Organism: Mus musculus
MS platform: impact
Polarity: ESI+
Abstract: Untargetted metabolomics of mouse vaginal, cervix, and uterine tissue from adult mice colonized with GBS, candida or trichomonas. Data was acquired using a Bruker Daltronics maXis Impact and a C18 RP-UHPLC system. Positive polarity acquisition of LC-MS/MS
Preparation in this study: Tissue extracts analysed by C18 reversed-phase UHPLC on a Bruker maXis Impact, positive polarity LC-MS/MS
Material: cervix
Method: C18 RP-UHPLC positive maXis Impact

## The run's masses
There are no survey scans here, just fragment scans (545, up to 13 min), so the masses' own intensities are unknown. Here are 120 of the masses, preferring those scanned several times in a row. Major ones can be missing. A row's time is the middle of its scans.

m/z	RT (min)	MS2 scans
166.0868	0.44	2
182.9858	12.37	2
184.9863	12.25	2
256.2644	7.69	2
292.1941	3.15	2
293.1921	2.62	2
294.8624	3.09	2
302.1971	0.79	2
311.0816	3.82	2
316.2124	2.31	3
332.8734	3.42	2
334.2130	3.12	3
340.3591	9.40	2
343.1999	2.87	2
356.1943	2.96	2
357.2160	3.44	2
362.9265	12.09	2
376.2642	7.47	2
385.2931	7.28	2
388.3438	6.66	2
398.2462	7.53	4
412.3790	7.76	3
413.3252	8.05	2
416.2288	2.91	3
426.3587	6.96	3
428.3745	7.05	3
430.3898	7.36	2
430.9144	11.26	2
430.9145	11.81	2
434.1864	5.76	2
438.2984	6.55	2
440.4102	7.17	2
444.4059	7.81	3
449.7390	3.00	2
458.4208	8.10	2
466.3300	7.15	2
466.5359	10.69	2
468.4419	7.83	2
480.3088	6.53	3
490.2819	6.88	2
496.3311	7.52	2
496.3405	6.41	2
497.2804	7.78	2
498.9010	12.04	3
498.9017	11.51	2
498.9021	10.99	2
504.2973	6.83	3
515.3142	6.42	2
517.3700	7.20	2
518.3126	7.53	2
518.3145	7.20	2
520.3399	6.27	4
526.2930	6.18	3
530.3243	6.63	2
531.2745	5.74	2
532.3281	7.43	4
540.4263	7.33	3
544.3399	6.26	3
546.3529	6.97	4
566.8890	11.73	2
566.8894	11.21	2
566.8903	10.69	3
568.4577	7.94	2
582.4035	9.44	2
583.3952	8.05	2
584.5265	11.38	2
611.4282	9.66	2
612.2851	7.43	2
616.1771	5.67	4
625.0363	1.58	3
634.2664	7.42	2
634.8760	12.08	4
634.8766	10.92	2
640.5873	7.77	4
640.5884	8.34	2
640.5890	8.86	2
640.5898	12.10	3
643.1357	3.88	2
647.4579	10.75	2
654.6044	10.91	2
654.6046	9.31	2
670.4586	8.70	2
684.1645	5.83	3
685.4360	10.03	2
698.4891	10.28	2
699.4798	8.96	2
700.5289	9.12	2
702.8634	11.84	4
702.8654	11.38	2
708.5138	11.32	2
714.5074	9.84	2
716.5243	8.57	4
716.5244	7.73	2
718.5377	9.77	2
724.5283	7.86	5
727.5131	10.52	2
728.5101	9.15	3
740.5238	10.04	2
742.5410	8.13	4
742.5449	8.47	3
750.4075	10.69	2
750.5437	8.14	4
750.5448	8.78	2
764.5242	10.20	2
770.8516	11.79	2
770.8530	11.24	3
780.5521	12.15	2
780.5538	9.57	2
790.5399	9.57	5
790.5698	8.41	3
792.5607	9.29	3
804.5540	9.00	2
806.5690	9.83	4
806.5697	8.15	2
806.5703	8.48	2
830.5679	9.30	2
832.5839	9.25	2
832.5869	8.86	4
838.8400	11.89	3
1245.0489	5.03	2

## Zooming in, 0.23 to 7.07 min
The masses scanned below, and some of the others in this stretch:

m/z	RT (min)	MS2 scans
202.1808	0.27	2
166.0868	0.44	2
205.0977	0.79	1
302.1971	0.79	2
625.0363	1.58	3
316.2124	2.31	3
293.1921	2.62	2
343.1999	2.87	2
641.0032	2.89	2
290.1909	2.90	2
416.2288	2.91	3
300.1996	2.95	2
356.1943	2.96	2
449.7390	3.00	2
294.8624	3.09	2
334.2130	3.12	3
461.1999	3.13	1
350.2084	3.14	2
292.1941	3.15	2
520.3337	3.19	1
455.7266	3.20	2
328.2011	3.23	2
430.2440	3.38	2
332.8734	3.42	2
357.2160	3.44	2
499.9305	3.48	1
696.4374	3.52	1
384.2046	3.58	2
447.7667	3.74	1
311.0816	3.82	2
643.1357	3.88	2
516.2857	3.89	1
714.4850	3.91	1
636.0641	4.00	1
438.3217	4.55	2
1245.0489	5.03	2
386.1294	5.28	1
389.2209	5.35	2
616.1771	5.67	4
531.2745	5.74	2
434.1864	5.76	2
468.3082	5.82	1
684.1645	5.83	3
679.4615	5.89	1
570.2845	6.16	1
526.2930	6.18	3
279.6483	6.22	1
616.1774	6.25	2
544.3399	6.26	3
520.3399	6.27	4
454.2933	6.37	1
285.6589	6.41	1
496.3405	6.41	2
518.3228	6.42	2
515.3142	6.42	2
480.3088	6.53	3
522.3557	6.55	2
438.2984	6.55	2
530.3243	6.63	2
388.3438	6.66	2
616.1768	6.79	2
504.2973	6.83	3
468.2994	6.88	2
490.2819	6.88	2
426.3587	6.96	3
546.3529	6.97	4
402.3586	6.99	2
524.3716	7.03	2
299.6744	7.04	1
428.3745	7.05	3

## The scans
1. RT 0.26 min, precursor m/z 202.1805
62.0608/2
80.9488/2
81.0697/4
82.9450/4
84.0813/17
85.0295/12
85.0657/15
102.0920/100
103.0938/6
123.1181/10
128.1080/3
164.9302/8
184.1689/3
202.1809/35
C11H23NO2, seen as [M+H]+. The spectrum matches 4-Hydroxy-1-(2-hydroxyethyl)-2,2,6,6-tetramethylpiperidine, CC1(C)CC(O)CC(C)(C)N1CCO (MSI level 2).
Fragment ions: 202.1809 = precursor; 128.1080 = C7H14NO+ (loss of C4H10O); 123.1181 = C9H15+; 102.0920 = C5H12NO+; 85.0657 = C5H9O+; 84.0813 = C5H10N+ tetrahydropyridinium (piperidine type); 81.0697 = C6H9+

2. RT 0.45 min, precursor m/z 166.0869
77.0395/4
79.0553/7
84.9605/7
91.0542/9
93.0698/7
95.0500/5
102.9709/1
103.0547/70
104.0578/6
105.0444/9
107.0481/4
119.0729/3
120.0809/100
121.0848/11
C9H11NO2, seen as [M+H]+. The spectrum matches Phenylalanine, NC(Cc1ccccc1)C(=O)O (MSI level 2). Compound class: Organic acids and derivatives > Carboxylic acids and derivatives.
Fragment ions: 120.0809 = C8H10N+ phenylalanine immonium; 103.0547 = C8H7+ (loss of CH5NO2); 95.0500 = C6H7O+ (loss of C3H5NO); 93.0698 = C7H9+ from *Cc1ccccc1; 91.0542 = C7H7+ benzyl/tropylium; 79.0553 = C6H7+ from *c1ccccc1

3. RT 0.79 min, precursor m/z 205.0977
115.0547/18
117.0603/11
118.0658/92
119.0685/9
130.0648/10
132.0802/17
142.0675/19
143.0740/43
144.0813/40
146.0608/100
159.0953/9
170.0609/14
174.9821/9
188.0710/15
[M+H]+, C11H12N2O2, NC(Cc1c[nH]c2ccccc12)C(=O)O, Tryptophan [level 2]. Compound class: Organoheterocyclic compounds / Indoles and derivatives.
Fragment ions: 188.0710 = C11H10NO2+ (loss of NH3); 170.0609 = C11H8NO+ (loss of H2O + NH3); 146.0608 = C9H8NO+ (loss of C2H5NO); 144.0813 = C10H10N+ (loss of CH3NO2); 143.0740 = C10H9N+•; 118.0658 = C8H8N+ from *c1c[nH]c2ccccc12; 115.0547 = C9H7+ (loss of C2H6N2O2)

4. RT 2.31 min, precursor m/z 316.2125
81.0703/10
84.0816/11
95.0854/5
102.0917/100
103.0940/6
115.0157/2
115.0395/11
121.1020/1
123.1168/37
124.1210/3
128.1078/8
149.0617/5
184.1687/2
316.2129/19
Ion C16H30NO5+, likely [M+H]+ of C16H29NO5; structure open. Confidence 0.91. Likely class: Fatty Acyls.
Structure candidates for C16H29NO5 [M+H]+, most likely first: COC(=O)CCC(=O)OCCN1C(C)(C)CC(O)CC1(C)C 0.11; CC1(C)CC(OC(=O)CCCC(=O)O)CC(C)(C)N1CCO (in silico) 0.03; COC(=O)CCC(=O)OC1CC(C)(C)N(CCO)C(C)(C)C1 (in silico) 0.03; none of these 0.83
Fragment ions: 316.2129 = precursor; 128.1078 = C7H14NO+; 123.1168 = C9H15+; 115.0395 = C5H7O3+; 102.0917 = C5H12NO+; 95.0854 = C7H11+; 84.0816 = C5H10N+; 81.0703 = C6H9+

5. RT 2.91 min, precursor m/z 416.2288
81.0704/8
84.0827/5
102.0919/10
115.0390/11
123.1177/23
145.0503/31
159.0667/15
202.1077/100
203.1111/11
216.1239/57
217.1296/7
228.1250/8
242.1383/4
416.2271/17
Ion C20H34NO8+, likely [M+H]+ of C20H33NO8; structure open. Confidence 0.94.
Fragment ions: 416.2271 = precursor; 228.1250 = C11H18NO4+; 216.1239 = C10H18NO4+; 202.1077 = C9H16NO4+; 159.0667 = C7H11O4+; 145.0503 = C6H9O4+; 123.1177 = C9H15+; 115.0390 = C5H7O3+; 102.0919 = C5H12NO+; 81.0704 = C6H9+

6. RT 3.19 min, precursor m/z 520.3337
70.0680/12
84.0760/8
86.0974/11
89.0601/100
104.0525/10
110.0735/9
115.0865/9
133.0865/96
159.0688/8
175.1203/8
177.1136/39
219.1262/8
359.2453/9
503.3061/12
[M+NH4]+ of C22H46O12: undecaethylene glycol, OCCOCCOCCOCCOCCOCCOCCOCCOCCOCCOCCO. Confidence 0.92. Likely class: Organooxygen compounds.
Structure candidates for C22H46O12 [M+NH4]+, most likely first: undecaethylene glycol, OCCOCCOCCOCCOCCOCCOCCOCCOCCOCCOCCO 0.92; none of these 0.08
Fragment ions: 359.2453 = C19H35O6+; 177.1136 = C8H17O4+ from *CCOCCOCCOCCO; 133.0865 = C6H13O3+ from *CCOCCOCCO; 89.0601 = C4H9O2+ from *CCOCCO

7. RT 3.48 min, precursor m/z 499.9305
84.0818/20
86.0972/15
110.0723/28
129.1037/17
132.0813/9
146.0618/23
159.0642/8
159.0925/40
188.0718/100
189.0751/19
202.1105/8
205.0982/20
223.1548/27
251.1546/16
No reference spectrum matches. No formula scored well. Low-mass fragments fit 159.0925 C10H11N2+, 132.0813 C9H10N+, 129.1037 C6H13N2O+, 86.0972 C5H12N+, 84.0818 C5H10N+. Often a marker: 159.0925 (tryptophan immonium), 84.0818 (lysine or pipecolate immonium); isomers are possible.

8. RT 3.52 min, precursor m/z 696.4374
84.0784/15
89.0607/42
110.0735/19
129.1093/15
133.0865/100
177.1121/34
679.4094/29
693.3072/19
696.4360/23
Likely HO-PEG15-OH, OCCOCCOCCOCCOCCOCCOCCOCCOCCOCCOCCOCCOCCOCCOCCO (C30H62O16, [M+NH4]+). A better scan would help confirm this. Confidence 0.74.
Structure candidates for C30H62O16 [M+NH4]+, most likely first: HO-PEG15-OH, OCCOCCOCCOCCOCCOCCOCCOCCOCCOCCOCCOCCOCCOCCOCCO 0.74; none of these 0.26
Fragment ions: 696.4360 = precursor; 177.1121 = C8H17O4+ from *CCOCCOCCOCCO; 133.0865 = C6H13O3+ from *CCOCCOCCO; 89.0607 = C4H9O2+ from *CCOCCO

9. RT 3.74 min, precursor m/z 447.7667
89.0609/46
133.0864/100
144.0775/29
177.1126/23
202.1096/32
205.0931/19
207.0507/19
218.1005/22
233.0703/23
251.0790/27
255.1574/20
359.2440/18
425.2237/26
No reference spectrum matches. No formula scored well. Low-mass fragments fit 144.0775 C5H10N3O2+, 89.0609 C4H9O2+. Often a marker: 89.0609 (polyethylene glycol unit); isomers are possible.

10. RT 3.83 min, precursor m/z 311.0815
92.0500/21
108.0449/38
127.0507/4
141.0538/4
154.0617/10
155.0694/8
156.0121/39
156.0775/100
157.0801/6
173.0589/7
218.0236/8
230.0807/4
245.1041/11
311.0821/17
Likely Sulfadimethoxine, COc1cc(NS(=O)(=O)c2ccc(N)cc2)nc(OC)n1 (C12H14N4O4S, [M+H]+). Confidence 0.79. Likely class: Benzene and substituted derivatives.
Structure candidates for C12H14N4O4S [M+H]+, most likely first: Sulfadimethoxine, COc1cc(NS(=O)(=O)c2ccc(N)cc2)nc(OC)n1 0.79; sulphamoprine, COc1cc(OC)nc(NS(=O)(=O)c2ccc(N)cc2)n1 0.09; Sulfadoxine, COc1ncnc(NS(=O)(=O)c2ccc(N)cc2)c1OC 0.05; none of these 0.07
Fragment ions: 311.0821 = precursor; 245.1041 = C12H13N4O2+ (loss of H2O2S); 218.0236 = C6H8N3O4S+ from *S(=O)(=O)Nc1cc(OC)nc(OC)n1; 156.0775 = C6H10N3O2+ from *Nc1cc(OC)nc(OC)n1; 156.0121 = C6H6NO2S+ from *S(=O)(=O)c1ccc(N)cc1; 154.0617 = C6H8N3O2+ from *Nc1cc(OC)nc(OC)n1; 108.0449 = C6H6NO+; 92.0500 = C6H6N+ from *c1ccc(N)cc1

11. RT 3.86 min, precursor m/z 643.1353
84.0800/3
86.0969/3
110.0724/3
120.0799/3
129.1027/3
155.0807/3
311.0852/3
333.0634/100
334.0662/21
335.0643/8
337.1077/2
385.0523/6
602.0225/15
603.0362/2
Appears at about the same time as scan 10, and the two masses fit one molecule, C12H14N4O4S, as [M+H]+ there and [2M+Na]+ here. The ion is then C24H28N8NaO8S2+.

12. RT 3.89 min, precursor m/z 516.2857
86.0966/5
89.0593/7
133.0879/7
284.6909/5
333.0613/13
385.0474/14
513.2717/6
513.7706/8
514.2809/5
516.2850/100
Tentative composition C23H42N5O6S+. Another ion of the same compound would help confirm this.

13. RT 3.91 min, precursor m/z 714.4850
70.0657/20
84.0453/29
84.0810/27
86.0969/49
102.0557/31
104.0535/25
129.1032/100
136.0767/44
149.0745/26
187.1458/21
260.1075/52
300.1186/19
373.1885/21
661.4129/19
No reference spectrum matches. No formula scored well. Low-mass fragments fit 136.0767 C8H10NO+, 129.1032 C6H13N2O+, 102.0557 C4H8NO2+, 86.0969 C5H12N+, 84.0810 C5H10N+, 84.0453 C4H6NO+, 70.0657 C4H8N+. Often a marker: 136.0767 (tyrosine immonium), 86.0969 (leucine or isoleucine immonium), 84.0810 (lysine or pipecolate immonium); isomers are possible.

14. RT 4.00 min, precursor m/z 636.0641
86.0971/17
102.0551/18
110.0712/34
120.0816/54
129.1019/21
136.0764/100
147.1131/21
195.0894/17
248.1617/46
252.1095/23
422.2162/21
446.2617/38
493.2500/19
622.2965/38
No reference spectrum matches. No formula scored well. Low-mass fragments fit 147.1131 C6H15N2O2+, 136.0764 C8H10NO+, 120.0816 C8H10N+, 110.0712 C5H8N3+, 102.0551 C4H8NO2+, 86.0971 C5H12N+. Often a marker: 136.0764 (tyrosine immonium), 120.0816 (phenylalanine immonium), 110.0712 (histidine immonium); isomers are possible.

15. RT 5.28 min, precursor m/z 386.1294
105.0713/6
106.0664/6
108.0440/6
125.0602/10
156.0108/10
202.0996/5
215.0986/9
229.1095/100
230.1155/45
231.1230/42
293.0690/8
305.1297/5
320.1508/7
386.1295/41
Ion C18H20N5O3S+, likely [M+H]+ of C18H19N5O3S; structure open. Confidence 0.98. Likely class: Benzene and substituted derivatives.
Structure candidates for C18H19N5O3S [M+H]+, most likely first: Nc1ccc(S(=O)(=O)Nc2nc3ccccc3nc2N2CCOCC2)cc1 0.11; none of these 0.89
Fragment ions: 386.1295 = precursor; 320.1508 = C18H18N5O+ (loss of H2O2S); 293.0690 = C15H9N4O3+; 229.1095 = C12H13N4O+; 156.0108 = C4H4N4OS+•; 125.0602 = C7H9O2+; 106.0664 = C7H8N+; 105.0713 = C8H9+

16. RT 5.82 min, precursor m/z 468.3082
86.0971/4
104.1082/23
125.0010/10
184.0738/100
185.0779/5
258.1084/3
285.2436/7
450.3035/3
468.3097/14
LPC 14:0, C22H46NO7P, [M+H]+; lysophosphatidylcholine by its class-specific fragments.
Fragment ions: 468.3097 = precursor; 285.2436 = C17H33O3+; 184.0738 = C5H15NO4P+; 125.0010 = C2H6O4P+; 104.1082 = C5H14NO+

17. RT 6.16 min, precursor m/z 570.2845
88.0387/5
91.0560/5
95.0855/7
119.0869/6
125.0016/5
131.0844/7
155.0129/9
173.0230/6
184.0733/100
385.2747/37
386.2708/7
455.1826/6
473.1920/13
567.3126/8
The ion is C28H45NO9P+. Confidence 0.91. Likely class: Glycerophospholipids.
Fragment ions: 386.2708 = C24H36NO3+; 119.0869 = C9H11+; 95.0855 = C7H11+

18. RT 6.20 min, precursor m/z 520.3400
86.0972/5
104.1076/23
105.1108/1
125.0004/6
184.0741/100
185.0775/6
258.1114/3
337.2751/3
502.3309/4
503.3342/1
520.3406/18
Level 3: LPC 18:2 | C26H50NO7P | [M+H]+.
Fragment ions: 520.3406 = precursor; 184.0741 = C5H15NO4P+; 125.0004 = C2H6O4P+; 104.1076 = C5H14NO+; 86.0972 = C5H12N+

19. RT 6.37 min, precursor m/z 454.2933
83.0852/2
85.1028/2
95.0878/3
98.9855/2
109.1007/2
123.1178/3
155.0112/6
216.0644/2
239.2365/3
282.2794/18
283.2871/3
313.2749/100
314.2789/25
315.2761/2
LPE 16:0, C21H44NO7P, [M+H]+; lysophosphatidylethanolamine by its class-specific fragments. Branching and the place of the chain on the backbone are not determined.
Fragment ions: 313.2749 = C19H37O3+; 282.2794 = C18H36NO+; 155.0112 = C3H8O5P+

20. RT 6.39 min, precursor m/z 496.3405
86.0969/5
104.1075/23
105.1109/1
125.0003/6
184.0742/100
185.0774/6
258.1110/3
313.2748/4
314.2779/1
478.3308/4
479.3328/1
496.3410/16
LPC 16:0, C24H50NO7P, [M+H]+; lysophosphatidylcholine by its class-specific fragments.
Fragment ions: 496.3410 = precursor; 313.2748 = C19H37O3+; 184.0742 = C5H15NO4P+; 125.0003 = C2H6O4P+; 104.1075 = C5H14NO+; 86.0969 = C5H12N+

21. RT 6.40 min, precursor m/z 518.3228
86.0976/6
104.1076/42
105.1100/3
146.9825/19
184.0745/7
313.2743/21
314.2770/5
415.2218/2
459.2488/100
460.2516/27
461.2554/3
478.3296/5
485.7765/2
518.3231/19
Elutes with scan 20, and together they fit one molecule, C24H50NO7P, as [M+H]+ there and [M+Na]+ here. [M+Na]+ of C24H50NO7P. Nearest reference: LPC 16:0; the fit is partial. Compound class: lysophosphatidylcholine.
Fragment ions: 518.3231 = precursor; 459.2488 = C21H41NaO7P+ (loss of C3H9N); 313.2743 = C19H37O3+; 146.9825 = C2H5NaO4P+; 104.1076 = C5H14NO+; 86.0976 = C5H12N+

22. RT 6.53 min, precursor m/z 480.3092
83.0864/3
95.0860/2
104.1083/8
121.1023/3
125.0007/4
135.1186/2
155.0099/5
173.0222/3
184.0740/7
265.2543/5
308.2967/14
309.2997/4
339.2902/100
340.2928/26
The ion is C23H47NO7P+. Confidence 1.00. Likely class: Glycerophospholipids.
Fragment ions: 339.2902 = C21H39O3+; 308.2967 = C20H38NO+; 265.2543 = C18H33O+; 184.0740 = C5H15NO4P+; 104.1083 = C5H14NO+

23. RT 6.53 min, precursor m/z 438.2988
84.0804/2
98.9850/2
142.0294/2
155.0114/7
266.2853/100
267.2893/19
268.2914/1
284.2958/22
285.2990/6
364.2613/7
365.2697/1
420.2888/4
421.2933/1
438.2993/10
Lipid LPE O-16:1 (C21H44NO6P, [M+H]+), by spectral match. Belongs to ether lysophosphatidylethanolamine.
Fragment ions: 438.2993 = precursor; 420.2888 = C21H43NO5P+ (loss of H2O); 284.2958 = C18H38NO+; 266.2853 = C18H36N+; 155.0114 = C3H8O5P+; 98.9850 = H4O4P+; 84.0804 = C5H10N+

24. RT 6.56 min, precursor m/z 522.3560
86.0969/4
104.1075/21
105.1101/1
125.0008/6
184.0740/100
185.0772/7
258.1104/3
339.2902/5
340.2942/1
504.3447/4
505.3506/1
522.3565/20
lysophosphatidylcholine; LPC 18:1; C26H52NO7P; [M+H]+.
Fragment ions: 522.3565 = precursor; 339.2902 = C21H39O3+; 184.0740 = C5H15NO4P+; 125.0008 = C2H6O4P+; 104.1075 = C5H14NO+; 86.0969 = C5H12N+

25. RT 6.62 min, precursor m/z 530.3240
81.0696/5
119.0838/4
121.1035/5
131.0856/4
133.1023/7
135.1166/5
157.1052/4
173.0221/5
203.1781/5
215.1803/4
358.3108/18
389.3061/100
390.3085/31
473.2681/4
LPE 22:4, C27H48NO7P, [M+H]+; lysophosphatidylethanolamine by its class-specific fragments.
Fragment ions: 473.2681 = C24H42O7P+ (loss of C3H7N); 389.3061 = C25H41O3+; 358.3108 = C24H40NO+; 173.0221 = C3H10O6P+; 135.1166 = C10H15+; 133.1023 = C10H13+; 81.0696 = C6H9+

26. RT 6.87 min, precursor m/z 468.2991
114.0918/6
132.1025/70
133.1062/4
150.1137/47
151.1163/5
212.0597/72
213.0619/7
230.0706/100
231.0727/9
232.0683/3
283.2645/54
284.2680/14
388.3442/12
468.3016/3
Ion C22H46NO7S+, likely [M+H]+ of C22H45NO7S; structure open. Confidence 0.94.
Structure candidates for C22H45NO7S [M+H]+, most likely first: CCCCCCCCCCCCCCCC(=O)OCCN(CCO)CCOS(=O)(=O)O (in silico) 0.22; none of these 0.78
Fragment ions: 468.3016 = precursor; 388.3442 = C22H46NO4+ (loss of SO3); 283.2645 = C18H35O2+; 230.0706 = C6H16NO6S+; 212.0597 = C6H14NO5S+; 150.1137 = C6H16NO3+; 132.1025 = C6H14NO2+; 114.0918 = C6H12NO+

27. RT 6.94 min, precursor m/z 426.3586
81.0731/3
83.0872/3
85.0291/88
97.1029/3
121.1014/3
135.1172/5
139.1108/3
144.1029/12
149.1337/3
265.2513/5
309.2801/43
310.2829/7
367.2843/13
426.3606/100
acylcarnitine; CAR 18:1; C25H47NO4; [M+H]+.
Fragment ions: 426.3606 = precursor; 309.2801 = C20H37O2+; 144.1029 = C7H14NO2+; 135.1172 = C10H15+; 85.0291 = C4H5O2+

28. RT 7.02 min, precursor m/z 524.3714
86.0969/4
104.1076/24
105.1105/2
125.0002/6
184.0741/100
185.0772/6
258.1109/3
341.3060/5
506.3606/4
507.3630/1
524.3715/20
Lipid: LPC 18:0 (C26H54NO7P, [M+H]+).
Fragment ions: 524.3715 = precursor; 341.3060 = C21H41O3+; 184.0741 = C5H15NO4P+; 125.0002 = C2H6O4P+; 104.1076 = C5H14NO+; 86.0969 = C5H12N+

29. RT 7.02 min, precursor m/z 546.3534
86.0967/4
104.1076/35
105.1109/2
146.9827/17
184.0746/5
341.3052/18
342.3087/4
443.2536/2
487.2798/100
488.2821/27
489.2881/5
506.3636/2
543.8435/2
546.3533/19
Comes out with scan 28, and the two masses fit one molecule, C26H54NO7P, as [M+H]+ there and [M+Na]+ here. [M+Na]+ of LPC 18:0, C26H54NO7P; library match, given at the level the spectrum supports. Compound class: lysophosphatidylcholine.
Fragment ions: 546.3533 = precursor; 487.2798 = C23H45NaO7P+ (loss of C3H9N); 146.9827 = C2H5NaO4P+; 104.1076 = C5H14NO+; 86.0967 = C5H12N+

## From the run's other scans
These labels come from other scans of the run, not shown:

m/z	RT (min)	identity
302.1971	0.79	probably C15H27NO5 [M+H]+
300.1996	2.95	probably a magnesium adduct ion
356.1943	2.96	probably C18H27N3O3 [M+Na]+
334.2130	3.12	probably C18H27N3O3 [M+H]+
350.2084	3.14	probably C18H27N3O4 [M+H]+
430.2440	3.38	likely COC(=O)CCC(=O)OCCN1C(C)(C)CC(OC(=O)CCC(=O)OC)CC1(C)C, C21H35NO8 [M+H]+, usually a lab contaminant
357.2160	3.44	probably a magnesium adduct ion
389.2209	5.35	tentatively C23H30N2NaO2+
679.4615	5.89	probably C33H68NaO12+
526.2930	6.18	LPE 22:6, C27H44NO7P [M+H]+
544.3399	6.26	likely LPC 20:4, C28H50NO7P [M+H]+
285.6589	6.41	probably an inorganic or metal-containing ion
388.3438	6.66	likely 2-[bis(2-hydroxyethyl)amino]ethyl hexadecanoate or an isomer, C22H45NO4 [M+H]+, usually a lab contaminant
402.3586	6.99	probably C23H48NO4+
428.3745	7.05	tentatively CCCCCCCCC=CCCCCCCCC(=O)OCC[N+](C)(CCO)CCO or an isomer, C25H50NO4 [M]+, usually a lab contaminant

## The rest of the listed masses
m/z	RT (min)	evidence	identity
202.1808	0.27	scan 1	putatively 4-Hydroxy-1-(2-hydroxyethyl)-2,2,6,6-tetramethylpiperidine, C11H23NO2 [M+H]+, usually a lab contaminant
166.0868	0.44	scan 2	putatively Phenylalanine, C9H11NO2 [M+H]+
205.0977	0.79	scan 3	putatively Tryptophan, C11H12N2O2 [M+H]+
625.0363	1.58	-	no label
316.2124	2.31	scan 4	probably C16H29NO5 [M+H]+
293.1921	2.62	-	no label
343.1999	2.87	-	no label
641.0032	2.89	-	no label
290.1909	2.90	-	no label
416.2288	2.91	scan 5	probably C20H33NO8 [M+H]+
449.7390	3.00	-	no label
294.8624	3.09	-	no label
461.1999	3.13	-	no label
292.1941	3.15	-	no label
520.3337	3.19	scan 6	undecaethylene glycol, C22H46O12 [M+NH4]+, usually a lab contaminant
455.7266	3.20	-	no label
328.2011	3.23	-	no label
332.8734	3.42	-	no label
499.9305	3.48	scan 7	no label
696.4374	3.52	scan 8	likely HO-PEG15-OH, C30H62O16 [M+NH4]+, usually a lab contaminant
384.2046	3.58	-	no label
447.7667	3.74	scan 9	no label
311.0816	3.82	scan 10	likely Sulfadimethoxine, C12H14N4O4S [M+H]+, often an added standard
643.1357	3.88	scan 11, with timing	probably [2M+Na]+ of the molecule that gives 311.0816 (likely Sulfadimethoxine), often an added standard
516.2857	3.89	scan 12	tentatively C23H42N5O6S+
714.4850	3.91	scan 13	no label
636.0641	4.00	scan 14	no label
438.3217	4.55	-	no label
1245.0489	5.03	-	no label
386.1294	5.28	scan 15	probably C18H19N5O3S [M+H]+
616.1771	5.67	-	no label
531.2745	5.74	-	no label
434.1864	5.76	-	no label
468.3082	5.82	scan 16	LPC 14:0, C22H46NO7P [M+H]+
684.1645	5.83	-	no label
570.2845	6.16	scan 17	C28H45NO9P+
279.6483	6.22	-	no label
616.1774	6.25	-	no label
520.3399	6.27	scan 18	LPC 18:2, C26H50NO7P [M+H]+
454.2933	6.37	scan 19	LPE 16:0, C21H44NO7P [M+H]+
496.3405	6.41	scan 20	LPC 16:0, C24H50NO7P [M+H]+
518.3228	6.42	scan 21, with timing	probably [M+Na]+ of the molecule that gives 496.3405 (LPC 16:0)
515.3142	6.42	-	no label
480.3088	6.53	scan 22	C23H47NO7P+
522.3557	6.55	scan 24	LPC 18:1, C26H52NO7P [M+H]+
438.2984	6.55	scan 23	putatively LPE O-16:1, C21H44NO6P [M+H]+
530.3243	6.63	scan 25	LPE 22:4, C27H48NO7P [M+H]+
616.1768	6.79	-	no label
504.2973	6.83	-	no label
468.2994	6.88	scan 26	probably C22H45NO7S [M+H]+
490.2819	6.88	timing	probably [M+Na]+ of the molecule that gives 468.2994 (C22H45NO7S)
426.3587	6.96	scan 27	CAR 18:1, C25H47NO4 [M+H]+
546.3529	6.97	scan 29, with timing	probably [M+Na]+ of the molecule that gives 524.3716 (LPC 18:0)
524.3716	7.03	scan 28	LPC 18:0, C26H54NO7P [M+H]+
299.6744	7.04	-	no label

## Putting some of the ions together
- At 3.82 min, 2 masses probably come from one molecule, likely Sulfadimethoxine (C12H14N4O4S), often an added standard: 311.0816 [M+H]+ and 643.1357 [2M+Na]+.
- At 6.41 min, 2 masses probably come from one molecule, LPC 16:0 (C24H50NO7P): 496.3405 [M+H]+ and 518.3228 [M+Na]+.
- At 6.88 min, 2 masses probably come from one molecule, C22H45NO7S: 468.2994 [M+H]+ and 490.2819 [M+Na]+.
- At 7.03 min, 2 masses probably come from one molecule, LPC 18:0 (C26H54NO7P): 524.3716 [M+H]+ and 546.3529 [M+Na]+.